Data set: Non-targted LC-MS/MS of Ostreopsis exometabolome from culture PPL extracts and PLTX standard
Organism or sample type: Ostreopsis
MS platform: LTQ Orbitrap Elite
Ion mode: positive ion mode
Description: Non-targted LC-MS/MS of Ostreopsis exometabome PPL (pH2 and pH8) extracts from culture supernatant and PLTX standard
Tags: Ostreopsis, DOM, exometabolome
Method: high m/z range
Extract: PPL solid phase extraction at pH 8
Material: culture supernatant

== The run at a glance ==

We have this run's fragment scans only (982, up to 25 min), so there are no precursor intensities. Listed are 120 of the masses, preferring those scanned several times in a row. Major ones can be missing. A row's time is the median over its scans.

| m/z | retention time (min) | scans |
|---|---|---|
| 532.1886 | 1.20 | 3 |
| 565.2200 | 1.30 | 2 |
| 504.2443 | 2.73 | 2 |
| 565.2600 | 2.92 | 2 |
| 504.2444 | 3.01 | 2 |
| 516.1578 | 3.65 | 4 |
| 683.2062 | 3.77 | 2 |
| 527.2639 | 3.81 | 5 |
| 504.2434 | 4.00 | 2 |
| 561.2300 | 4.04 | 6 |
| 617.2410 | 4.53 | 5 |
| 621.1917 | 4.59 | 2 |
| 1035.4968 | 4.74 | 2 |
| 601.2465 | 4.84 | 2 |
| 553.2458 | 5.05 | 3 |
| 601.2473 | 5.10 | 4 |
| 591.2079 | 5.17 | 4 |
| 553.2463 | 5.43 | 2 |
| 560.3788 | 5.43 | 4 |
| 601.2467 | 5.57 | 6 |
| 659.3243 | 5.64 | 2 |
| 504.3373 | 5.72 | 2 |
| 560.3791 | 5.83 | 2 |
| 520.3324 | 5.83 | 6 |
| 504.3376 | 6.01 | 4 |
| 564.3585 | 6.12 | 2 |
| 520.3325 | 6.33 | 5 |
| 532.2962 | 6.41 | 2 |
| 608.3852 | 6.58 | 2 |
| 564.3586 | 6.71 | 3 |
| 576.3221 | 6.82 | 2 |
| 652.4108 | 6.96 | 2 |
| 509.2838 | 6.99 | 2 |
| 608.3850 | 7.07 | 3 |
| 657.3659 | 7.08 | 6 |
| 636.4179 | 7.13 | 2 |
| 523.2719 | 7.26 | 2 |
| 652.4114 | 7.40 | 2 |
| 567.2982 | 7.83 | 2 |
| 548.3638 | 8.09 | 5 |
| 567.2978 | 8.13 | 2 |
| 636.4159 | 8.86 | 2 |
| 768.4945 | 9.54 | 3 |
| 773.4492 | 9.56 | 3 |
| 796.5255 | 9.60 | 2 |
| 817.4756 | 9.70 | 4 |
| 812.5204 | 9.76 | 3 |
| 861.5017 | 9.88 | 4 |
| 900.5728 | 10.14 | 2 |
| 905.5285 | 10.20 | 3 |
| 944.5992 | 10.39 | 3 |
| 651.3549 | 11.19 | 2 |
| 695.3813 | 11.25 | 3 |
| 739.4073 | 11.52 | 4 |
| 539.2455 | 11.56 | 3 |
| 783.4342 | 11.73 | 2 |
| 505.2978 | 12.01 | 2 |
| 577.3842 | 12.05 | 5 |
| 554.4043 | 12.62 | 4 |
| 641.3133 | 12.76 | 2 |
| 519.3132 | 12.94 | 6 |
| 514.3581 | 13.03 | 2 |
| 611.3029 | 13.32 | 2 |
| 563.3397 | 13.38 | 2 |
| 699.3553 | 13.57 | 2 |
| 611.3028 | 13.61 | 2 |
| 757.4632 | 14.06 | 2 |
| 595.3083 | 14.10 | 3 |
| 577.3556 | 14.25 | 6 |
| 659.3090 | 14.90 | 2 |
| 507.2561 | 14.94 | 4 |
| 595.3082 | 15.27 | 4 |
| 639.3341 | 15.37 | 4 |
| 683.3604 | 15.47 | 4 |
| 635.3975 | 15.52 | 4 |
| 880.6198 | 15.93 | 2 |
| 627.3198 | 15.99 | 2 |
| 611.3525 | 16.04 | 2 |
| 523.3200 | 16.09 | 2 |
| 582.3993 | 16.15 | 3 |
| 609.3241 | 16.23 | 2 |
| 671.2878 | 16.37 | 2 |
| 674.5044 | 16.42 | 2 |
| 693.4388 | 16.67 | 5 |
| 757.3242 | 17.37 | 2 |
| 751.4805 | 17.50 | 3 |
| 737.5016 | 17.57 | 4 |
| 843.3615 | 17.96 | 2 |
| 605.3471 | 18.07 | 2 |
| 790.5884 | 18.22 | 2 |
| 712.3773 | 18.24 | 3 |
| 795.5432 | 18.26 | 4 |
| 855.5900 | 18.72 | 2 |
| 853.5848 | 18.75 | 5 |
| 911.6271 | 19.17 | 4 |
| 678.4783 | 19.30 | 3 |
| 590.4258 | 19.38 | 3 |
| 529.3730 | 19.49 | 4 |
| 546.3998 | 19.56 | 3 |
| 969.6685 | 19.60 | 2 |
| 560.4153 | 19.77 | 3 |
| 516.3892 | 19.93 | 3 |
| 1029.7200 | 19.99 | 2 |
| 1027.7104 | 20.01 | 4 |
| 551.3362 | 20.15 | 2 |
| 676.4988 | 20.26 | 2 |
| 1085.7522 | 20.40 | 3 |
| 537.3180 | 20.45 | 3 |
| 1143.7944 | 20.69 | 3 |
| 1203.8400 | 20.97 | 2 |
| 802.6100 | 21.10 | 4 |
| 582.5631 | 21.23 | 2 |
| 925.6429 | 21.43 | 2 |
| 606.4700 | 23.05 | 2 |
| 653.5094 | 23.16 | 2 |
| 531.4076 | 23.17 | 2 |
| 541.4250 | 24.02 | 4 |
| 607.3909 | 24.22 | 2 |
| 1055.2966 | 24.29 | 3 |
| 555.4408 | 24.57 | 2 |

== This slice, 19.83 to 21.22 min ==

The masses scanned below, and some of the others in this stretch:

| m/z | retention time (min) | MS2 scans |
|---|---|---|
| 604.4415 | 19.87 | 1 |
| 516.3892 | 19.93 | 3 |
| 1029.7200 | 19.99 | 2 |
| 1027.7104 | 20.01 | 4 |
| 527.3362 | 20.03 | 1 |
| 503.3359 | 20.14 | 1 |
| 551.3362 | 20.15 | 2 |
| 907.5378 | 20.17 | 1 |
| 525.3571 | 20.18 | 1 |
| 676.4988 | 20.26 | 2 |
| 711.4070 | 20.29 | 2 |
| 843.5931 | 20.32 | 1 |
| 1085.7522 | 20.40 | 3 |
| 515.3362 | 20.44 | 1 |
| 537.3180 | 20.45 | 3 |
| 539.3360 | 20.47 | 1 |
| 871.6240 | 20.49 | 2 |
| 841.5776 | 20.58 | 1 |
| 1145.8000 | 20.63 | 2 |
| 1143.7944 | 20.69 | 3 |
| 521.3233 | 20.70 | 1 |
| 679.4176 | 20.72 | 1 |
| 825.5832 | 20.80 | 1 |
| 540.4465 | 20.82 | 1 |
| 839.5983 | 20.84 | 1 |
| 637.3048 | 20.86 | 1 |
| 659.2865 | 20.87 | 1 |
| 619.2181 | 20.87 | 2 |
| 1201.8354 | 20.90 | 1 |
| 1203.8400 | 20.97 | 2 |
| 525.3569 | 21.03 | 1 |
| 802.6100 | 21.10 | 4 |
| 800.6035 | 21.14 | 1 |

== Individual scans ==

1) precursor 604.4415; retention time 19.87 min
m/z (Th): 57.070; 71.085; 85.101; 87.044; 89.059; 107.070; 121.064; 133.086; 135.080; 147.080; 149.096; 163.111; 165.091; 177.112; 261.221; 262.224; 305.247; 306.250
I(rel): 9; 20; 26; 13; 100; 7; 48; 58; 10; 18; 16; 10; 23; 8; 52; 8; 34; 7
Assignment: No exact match. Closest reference: Nonoxynol-9, CCCCCCCCCc1ccc(OCCOCCOCCOCCOCCOCCOCCOCCOCCO)cc1 ([M+NH4]+ 634.4525), shifted by -30.0106 (-CH2O). Formula C32H58O9, [M+NH4]+. The scaffold is a hypothesis.
Peaks:
  57.070: C4H9+
  71.085: C5H11+
  85.101: C6H13+
  87.044: C4H7O2+
  107.070: C4H11O3+
  121.064: C8H9O+
  135.080: C9H11O+
  147.080: C10H11O+
  149.096: C10H13O+
  163.111: C11H15O+
  165.091: C10H13O2+
  261.221: C18H29O+
  305.247: C20H33O2+

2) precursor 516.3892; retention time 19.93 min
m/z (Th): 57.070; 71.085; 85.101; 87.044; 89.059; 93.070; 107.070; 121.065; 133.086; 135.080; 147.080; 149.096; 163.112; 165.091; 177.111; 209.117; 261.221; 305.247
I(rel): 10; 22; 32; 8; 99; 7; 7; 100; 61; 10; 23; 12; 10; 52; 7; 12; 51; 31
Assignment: C28H54NO7+; most likely C28H50O7 as [M+NH4]+. No structure assigned.
Peaks:
  57.070: C4H9+
  71.085: C5H11+
  85.101: C6H13+
  87.044: C4H7O2+
  93.070: C7H9+
  107.070: C4H11O3+
  121.065: C8H9O+
  135.080: C9H11O+
  147.080: C10H11O+
  149.096: C10H13O+
  163.112: C11H15O+
  165.091: C10H13O2+
  209.117: C12H17O3+
  261.221: C18H29O+
Chance of each structure for C28H50O7 [M+NH4]+:
  CCCCCCCCCCc1ccc(OCCOCCOCCOCCOCCOCCO)cc1 0.15
  something else 0.85

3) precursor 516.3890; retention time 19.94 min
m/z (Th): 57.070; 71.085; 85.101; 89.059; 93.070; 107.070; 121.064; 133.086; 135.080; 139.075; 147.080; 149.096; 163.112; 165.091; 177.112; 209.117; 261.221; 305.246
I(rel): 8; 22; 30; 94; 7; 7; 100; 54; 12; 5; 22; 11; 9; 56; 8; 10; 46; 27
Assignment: C28H54NO7+; most likely C28H50O7 as [M+NH4]+. No structure assigned.
Peaks:
  57.070: C4H9+
  71.085: C5H11+
  85.101: C6H13+
  93.070: C7H9+
  107.070: C4H11O3+
  121.064: C8H9O+
  135.080: C9H11O+
  139.075: C8H11O2+
  147.080: C10H11O+
  149.096: C10H13O+
  163.112: C11H15O+
  165.091: C10H13O2+
  209.117: C12H17O3+
  261.221: C18H29O+
Chance of each structure for C28H50O7 [M+NH4]+:
  CCCCCCCCCCc1ccc(OCCOCCOCCOCCOCCOCCO)cc1 0.15
  something else 0.85

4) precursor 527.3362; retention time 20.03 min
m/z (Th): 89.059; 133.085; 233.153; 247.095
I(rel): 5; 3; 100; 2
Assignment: Ion formula C32H47O6+; adduct and structure open.
Peaks:
  233.153: C15H21O2+

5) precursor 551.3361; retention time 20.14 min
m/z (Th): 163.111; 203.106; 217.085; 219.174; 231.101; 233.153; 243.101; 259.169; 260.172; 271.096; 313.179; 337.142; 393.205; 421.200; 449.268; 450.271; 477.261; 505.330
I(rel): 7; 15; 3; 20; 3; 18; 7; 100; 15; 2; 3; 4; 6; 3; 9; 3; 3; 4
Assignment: Ion formula probably C34H47O6+.
Peaks:
  163.111: C11H15O+
  203.106: C13H15O2+
  219.174: C15H23O+
  233.153: C15H21O2+
  243.101: C15H15O3+
  259.169: C17H23O2+
  393.205: C25H29O4+
  449.268: C29H37O4+
  505.330: C33H45O4+

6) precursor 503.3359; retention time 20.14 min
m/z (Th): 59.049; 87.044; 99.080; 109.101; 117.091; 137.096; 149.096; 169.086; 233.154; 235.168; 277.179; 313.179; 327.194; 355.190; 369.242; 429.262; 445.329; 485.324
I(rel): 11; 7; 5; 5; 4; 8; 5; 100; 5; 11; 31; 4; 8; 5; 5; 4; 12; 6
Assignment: Ion formula probably C30H47O6+.
Peaks:
  59.049: C3H7O+
  87.044: C4H7O2+
  99.080: C6H11O+
  109.101: C8H13+
  117.091: C6H13O2+
  137.096: C9H13O+
  149.096: C10H13O+
  169.086: C9H13O3+
  233.154: C15H21O2+
  235.168: C15H23O2+
  277.179: C17H25O3+
  313.179: C20H25O3+
  327.194: C21H27O3+
  369.242: C24H33O3+
  429.262: C26H37O5+
  445.329: C28H45O4+
  485.324: C30H45O5+

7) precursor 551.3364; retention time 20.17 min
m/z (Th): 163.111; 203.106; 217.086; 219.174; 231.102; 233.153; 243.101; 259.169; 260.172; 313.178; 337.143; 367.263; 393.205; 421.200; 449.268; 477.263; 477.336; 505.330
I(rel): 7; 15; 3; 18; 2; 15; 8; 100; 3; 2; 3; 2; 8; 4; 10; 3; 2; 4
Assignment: Ion formula probably C34H47O6+.
Peaks:
  163.111: C11H15O+
  203.106: C13H15O2+
  219.174: C15H23O+
  233.153: C15H21O2+
  243.101: C15H15O3+
  259.169: C17H23O2+
  393.205: C25H29O4+
  449.268: C29H37O4+
  505.330: C33H45O4+

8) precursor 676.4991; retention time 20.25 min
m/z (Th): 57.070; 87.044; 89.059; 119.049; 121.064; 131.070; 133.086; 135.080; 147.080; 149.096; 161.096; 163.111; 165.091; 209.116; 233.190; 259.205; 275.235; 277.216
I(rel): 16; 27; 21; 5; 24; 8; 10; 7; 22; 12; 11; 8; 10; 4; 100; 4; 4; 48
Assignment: C36H70NO10+; most likely C36H66O10 as [M+NH4]+. No structure assigned.
Peaks:
  57.070: C4H9+
  87.044: C4H7O2+
  119.049: C8H7O+
  121.064: C8H9O+
  131.070: C6H11O3+
  135.080: C9H11O+
  147.080: C10H11O+
  149.096: C10H13O+
  161.096: C11H13O+
  163.111: C11H15O+
  165.091: C10H13O2+
  209.116: C12H17O3+
  233.190: C16H25O+
  259.205: C18H27O+
  277.216: C18H29O2+
Chance of each structure for C36H66O10 [M+NH4]+:
  CCCCCCCCCCCCc1ccc(OCCOCCOCCOCCOCCOCCOCCOCCOCCO)cc1 0.07
  CCCCOCCOCCOCCOCCOCCOCCOCCOCCOCCOc1ccc(C(C)(C)CC(C)(C)C)cc1 (in silico) 0.05
  CCCCCCCCc1ccc(OCCOCCOCCOCCOCCOCCOCCOCCOCCOCCCC)cc1 0.04
  something else 0.84

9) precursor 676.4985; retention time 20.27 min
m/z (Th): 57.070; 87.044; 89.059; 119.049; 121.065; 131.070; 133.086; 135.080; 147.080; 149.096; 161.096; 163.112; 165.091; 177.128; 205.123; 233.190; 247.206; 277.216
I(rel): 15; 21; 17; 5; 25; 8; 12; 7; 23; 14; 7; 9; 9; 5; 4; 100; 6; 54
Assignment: C36H70NO10+; most likely C36H66O10 as [M+NH4]+. No structure assigned.
Peaks:
  57.070: C4H9+
  87.044: C4H7O2+
  119.049: C8H7O+
  121.065: C8H9O+
  131.070: C6H11O3+
  135.080: C9H11O+
  147.080: C10H11O+
  149.096: C10H13O+
  161.096: C11H13O+
  163.112: C11H15O+
  165.091: C10H13O2+
  177.128: C12H17O+
  205.123: C13H17O2+
  233.190: C16H25O+
  247.206: C17H27O+
  277.216: C18H29O2+
Chance of each structure for C36H66O10 [M+NH4]+:
  CCCCCCCCCCCCc1ccc(OCCOCCOCCOCCOCCOCCOCCOCCOCCO)cc1 0.07
  CCCCOCCOCCOCCOCCOCCOCCOCCOCCOCCOc1ccc(C(C)(C)CC(C)(C)C)cc1 (in silico) 0.05
  CCCCCCCCc1ccc(OCCOCCOCCOCCOCCOCCOCCOCCOCCOCCCC)cc1 0.04
  something else 0.84

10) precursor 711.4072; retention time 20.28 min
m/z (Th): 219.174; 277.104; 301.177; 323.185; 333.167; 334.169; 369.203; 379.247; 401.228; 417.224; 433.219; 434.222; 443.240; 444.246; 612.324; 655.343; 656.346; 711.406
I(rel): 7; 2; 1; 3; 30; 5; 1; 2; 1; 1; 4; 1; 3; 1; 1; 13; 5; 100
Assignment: Precursor loses C4H8 to 655.343. Candidate ion formulas, none certain: C36H59N2O12+, score 0.09.

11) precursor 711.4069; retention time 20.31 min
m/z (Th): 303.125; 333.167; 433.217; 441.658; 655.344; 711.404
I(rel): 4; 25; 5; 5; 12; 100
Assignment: Ion formula probably C39H60NaO10+.
Peaks:
  333.167: C17H26NaO5+
  433.217: C22H34NaO7+
  655.344: C35H52NaO10+
  711.404: C39H60NaO10+ precursor

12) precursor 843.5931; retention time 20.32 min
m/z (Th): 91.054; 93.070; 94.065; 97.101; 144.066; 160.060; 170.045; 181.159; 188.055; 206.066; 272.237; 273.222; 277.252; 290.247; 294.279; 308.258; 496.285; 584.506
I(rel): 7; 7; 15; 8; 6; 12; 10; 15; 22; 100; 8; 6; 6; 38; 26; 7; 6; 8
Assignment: Low-mass fragments fit 144.066 C6H10NO3+, 97.101 C7H13+, 94.065 C6H8N+, 93.070 C7H9+, 91.054 C7H7+.

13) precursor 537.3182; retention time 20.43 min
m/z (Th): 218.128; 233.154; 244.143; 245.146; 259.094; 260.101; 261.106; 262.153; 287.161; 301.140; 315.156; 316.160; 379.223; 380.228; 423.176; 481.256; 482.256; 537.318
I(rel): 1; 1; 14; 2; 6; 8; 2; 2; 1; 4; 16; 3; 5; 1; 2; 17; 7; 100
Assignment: C31H46NaO6+; most likely C31H46O6 as [M+Na]+. No structure assigned.
Peaks:
  233.154: C15H21O2+
  244.143: C14H21NaO2+•
  259.094: C13H16NaO4+
  260.101: C13H17NaO4+•
  287.161: C16H24NaO3+
  301.140: C16H22NaO4+
  315.156: C17H24NaO4+
  379.223: C23H32NaO3+
  423.176: C23H28NaO6+
  481.256: C27H38NaO6+
  537.318: C31H46NaO6+ precursor

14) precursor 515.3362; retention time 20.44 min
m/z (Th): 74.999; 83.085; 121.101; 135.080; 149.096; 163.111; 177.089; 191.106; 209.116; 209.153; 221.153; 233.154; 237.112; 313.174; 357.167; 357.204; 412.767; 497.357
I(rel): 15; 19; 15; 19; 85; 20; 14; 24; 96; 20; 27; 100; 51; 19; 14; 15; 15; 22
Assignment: Comes out with scan 13, and the two masses fit one molecule, C31H46O6, as [M+Na]+ there and [M+H]+ here. The ion is then C31H47O6+.
Peaks:
  83.085: C6H11+
  121.101: C9H13+
  135.080: C9H11O+
  149.096: C10H13O+
  163.111: C11H15O+
  191.106: C12H15O2+
  209.116: C12H17O3+
  209.153: C13H21O2+
  221.153: C14H21O2+
  233.154: C15H21O2+
  237.112: C13H17O4+
  357.204: C22H29O4+

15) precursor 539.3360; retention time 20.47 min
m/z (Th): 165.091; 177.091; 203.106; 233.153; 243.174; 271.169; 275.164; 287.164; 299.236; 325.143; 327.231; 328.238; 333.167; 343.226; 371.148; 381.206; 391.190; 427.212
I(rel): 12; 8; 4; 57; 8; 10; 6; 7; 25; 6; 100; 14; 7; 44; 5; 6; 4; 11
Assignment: Ion formula probably C33H47O6+.
Peaks:
  165.091: C10H13O2+
  177.091: C11H13O2+
  203.106: C13H15O2+
  233.153: C15H21O2+
  243.174: C17H23O+
  271.169: C18H23O2+
  275.164: C17H23O3+
  287.164: C18H23O3+
  299.236: C21H31O+
  325.143: C20H21O4+
  327.231: C22H31O2+
  343.226: C22H31O3+
  371.148: C21H23O6+
  381.206: C24H29O4+
  427.212: C25H31O6+

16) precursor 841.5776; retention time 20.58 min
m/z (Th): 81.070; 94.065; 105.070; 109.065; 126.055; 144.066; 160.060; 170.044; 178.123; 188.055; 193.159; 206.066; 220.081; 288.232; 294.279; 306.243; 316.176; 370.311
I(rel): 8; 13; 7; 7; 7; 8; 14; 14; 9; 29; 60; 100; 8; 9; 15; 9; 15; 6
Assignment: Low-mass fragments fit 144.066 C6H10NO3+, 126.055 C6H8NO2+, 109.065 C7H9O+, 105.070 C8H9+, 94.065 C6H8N+, 81.070 C6H9+.

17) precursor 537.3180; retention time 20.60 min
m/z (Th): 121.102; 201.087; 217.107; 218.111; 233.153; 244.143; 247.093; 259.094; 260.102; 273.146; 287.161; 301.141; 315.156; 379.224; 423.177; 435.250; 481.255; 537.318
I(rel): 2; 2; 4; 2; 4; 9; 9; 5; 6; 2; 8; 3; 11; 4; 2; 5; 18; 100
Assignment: C31H46NaO6+; most likely C31H46O6 as [M+Na]+. No structure assigned.
Peaks:
  121.102: C9H13+
  217.107: C10H17O5+
  233.153: C15H21O2+
  244.143: C14H21NaO2+•
  247.093: C12H16NaO4+
  259.094: C13H16NaO4+
  260.102: C13H17NaO4+•
  273.146: C15H22NaO3+
  287.161: C16H24NaO3+
  301.141: C16H22NaO4+
  315.156: C17H24NaO4+
  423.177: C23H28NaO6+
  435.250: C26H36NaO4+
  481.255: C27H38NaO6+
  537.318: C31H46NaO6+ precursor

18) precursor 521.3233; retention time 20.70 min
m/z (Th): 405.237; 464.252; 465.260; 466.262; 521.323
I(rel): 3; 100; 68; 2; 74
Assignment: Precursor loses C4H8 to 465.260. Candidate ion formulas, none certain: C28H45N2O7+, score 0.17.

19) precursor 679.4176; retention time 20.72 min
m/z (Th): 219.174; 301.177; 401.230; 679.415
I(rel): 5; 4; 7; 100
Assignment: Ion formula probably C39H60NaO8+.
Peaks:
  219.174: C15H23O+
  301.177: C17H26NaO3+
  679.415: C39H60NaO8+ precursor
Chance of each structure for C39H60O8 [M+Na]+:
  CC(C)(C)c1cc(CCC(=O)OCC(CO)(CO)COC(=O)CCc2cc(C(C)(C)C)c(O)c(C(C)(C)C)c2)cc(C(C)(C)C)c1O 0.37
  something else 0.63

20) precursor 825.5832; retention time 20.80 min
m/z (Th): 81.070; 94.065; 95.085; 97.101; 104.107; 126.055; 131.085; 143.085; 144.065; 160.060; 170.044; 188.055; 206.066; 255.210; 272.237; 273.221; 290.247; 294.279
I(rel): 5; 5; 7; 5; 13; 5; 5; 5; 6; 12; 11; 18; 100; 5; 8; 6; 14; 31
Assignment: Low-mass fragments fit 144.065 C6H10NO3+, 143.085 C11H11+, 131.085 C10H11+, 104.107 C5H14NO+, 97.101 C7H13+, 95.085 C7H11+, 94.065 C6H8N+, 81.070 C6H9+.

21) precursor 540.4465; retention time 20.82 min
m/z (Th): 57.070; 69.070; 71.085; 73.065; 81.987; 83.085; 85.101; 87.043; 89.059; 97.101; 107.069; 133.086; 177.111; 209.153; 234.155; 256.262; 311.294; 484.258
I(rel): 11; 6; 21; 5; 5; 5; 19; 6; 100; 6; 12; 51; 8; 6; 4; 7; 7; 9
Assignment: Tentatively CCCCCCCCCCCCCCOCCOCCOCCOCCOCCOCCOCCO or a related isomer (C28H58O8, [M+NH4]+).
Peaks:
  57.070: C4H9+
  69.070: C5H9+
  71.085: C5H11+
  73.065: C4H9O+
  83.085: C6H11+
  85.101: C6H13+
  87.043: C4H7O2+
  97.101: C7H13+
  107.069: C4H11O3+
  209.153: C13H21O2+
  256.262: C16H34NO+

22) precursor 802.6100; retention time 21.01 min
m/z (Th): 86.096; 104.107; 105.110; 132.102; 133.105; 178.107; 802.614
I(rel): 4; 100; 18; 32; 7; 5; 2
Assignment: Low-mass fragments fit 132.102 C6H14NO2+, 104.107 C5H14NO+. Possible markers: 104.107 (choline).

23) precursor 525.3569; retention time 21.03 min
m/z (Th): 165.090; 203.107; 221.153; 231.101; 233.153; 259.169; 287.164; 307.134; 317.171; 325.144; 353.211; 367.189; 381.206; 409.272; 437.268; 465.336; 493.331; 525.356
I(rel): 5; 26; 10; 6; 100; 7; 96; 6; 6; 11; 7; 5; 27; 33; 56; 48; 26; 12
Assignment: Ion formula C33H49O5+; adduct and structure open.
Peaks:
  165.090: C10H13O2+
  203.107: C13H15O2+
  221.153: C14H21O2+
  231.101: C14H15O3+
  233.153: C15H21O2+
  259.169: C17H23O2+
  287.164: C18H23O3+
  325.144: C20H21O4+
  353.211: C23H29O3+
  367.189: C23H27O4+
  381.206: C24H29O4+
  409.272: C27H37O3+
  437.268: C28H37O4+
  465.336: C31H45O3+
  493.331: C32H45O4+
  525.356: C33H49O5+ precursor
Chance of each structure for C33H48O5 [M+H]+:
  COC(=O)CCc1cc(C(C)(C)C)c(O)c(C(C)(C)C)c1C(=O)c1cc(C(C)(C)C)c(O)c(C(C)(C)C)c1 0.10
  something else 0.90

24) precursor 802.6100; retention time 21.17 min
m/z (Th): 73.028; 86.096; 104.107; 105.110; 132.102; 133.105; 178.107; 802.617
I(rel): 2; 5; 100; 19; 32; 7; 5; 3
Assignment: Low-mass fragments fit 132.102 C6H14NO2+, 104.107 C5H14NO+. Possible markers: 104.107 (choline).

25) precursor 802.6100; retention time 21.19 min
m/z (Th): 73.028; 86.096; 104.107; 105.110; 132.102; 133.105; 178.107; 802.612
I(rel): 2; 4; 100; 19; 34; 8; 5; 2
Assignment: Low-mass fragments fit 132.102 C6H14NO2+, 104.107 C5H14NO+. Possible markers: 104.107 (choline).

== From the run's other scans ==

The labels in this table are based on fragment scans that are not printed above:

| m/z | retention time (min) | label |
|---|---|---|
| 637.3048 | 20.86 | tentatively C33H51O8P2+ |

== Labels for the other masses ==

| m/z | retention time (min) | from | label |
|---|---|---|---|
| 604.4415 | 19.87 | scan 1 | probably C32H58O9 [M+NH4]+ |
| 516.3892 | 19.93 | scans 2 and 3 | probably C28H50O7 [M+NH4]+ |
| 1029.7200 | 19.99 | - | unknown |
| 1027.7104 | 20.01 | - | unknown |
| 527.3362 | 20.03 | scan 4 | C32H47O6+ |
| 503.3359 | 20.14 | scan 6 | tentatively C30H47O6+ |
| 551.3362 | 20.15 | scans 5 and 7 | tentatively C34H47O6+ |
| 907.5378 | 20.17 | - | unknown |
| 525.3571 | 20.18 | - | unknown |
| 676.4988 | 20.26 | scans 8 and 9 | probably C36H66O10 [M+NH4]+ |
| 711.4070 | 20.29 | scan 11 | tentatively C39H60NaO10+ |
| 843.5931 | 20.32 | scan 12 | unknown |
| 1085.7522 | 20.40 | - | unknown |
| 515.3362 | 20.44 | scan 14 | probably C31H46O6 [M+H]+ |
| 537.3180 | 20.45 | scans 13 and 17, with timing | probably [M+Na]+ of the molecule that gives 515.3362 (C31H46O6) |
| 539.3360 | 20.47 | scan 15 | tentatively C33H47O6+ |
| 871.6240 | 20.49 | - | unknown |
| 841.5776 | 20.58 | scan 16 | unknown |
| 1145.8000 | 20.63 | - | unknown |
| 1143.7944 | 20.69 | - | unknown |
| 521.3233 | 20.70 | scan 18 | unknown |
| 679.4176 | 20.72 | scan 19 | tentatively C39H60NaO8+ |
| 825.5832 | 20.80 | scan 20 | unknown |
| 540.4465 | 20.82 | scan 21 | tentatively CCCCCCCCCCCCCCOCCOCCOCCOCCOCCOCCOCCO or an isomer, C28H58O8 [M+NH4]+, usually a lab contaminant |
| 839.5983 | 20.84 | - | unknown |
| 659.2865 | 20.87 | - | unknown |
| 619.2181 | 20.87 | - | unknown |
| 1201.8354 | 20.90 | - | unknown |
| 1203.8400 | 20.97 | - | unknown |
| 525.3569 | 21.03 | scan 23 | C33H49O5+ |
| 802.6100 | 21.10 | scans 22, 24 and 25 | unknown |
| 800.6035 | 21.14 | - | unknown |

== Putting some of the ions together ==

- At 20.44 min, 2 masses probably come from one molecule, C31H46O6: 515.3362 [M+H]+ and 537.3180 [M+Na]+.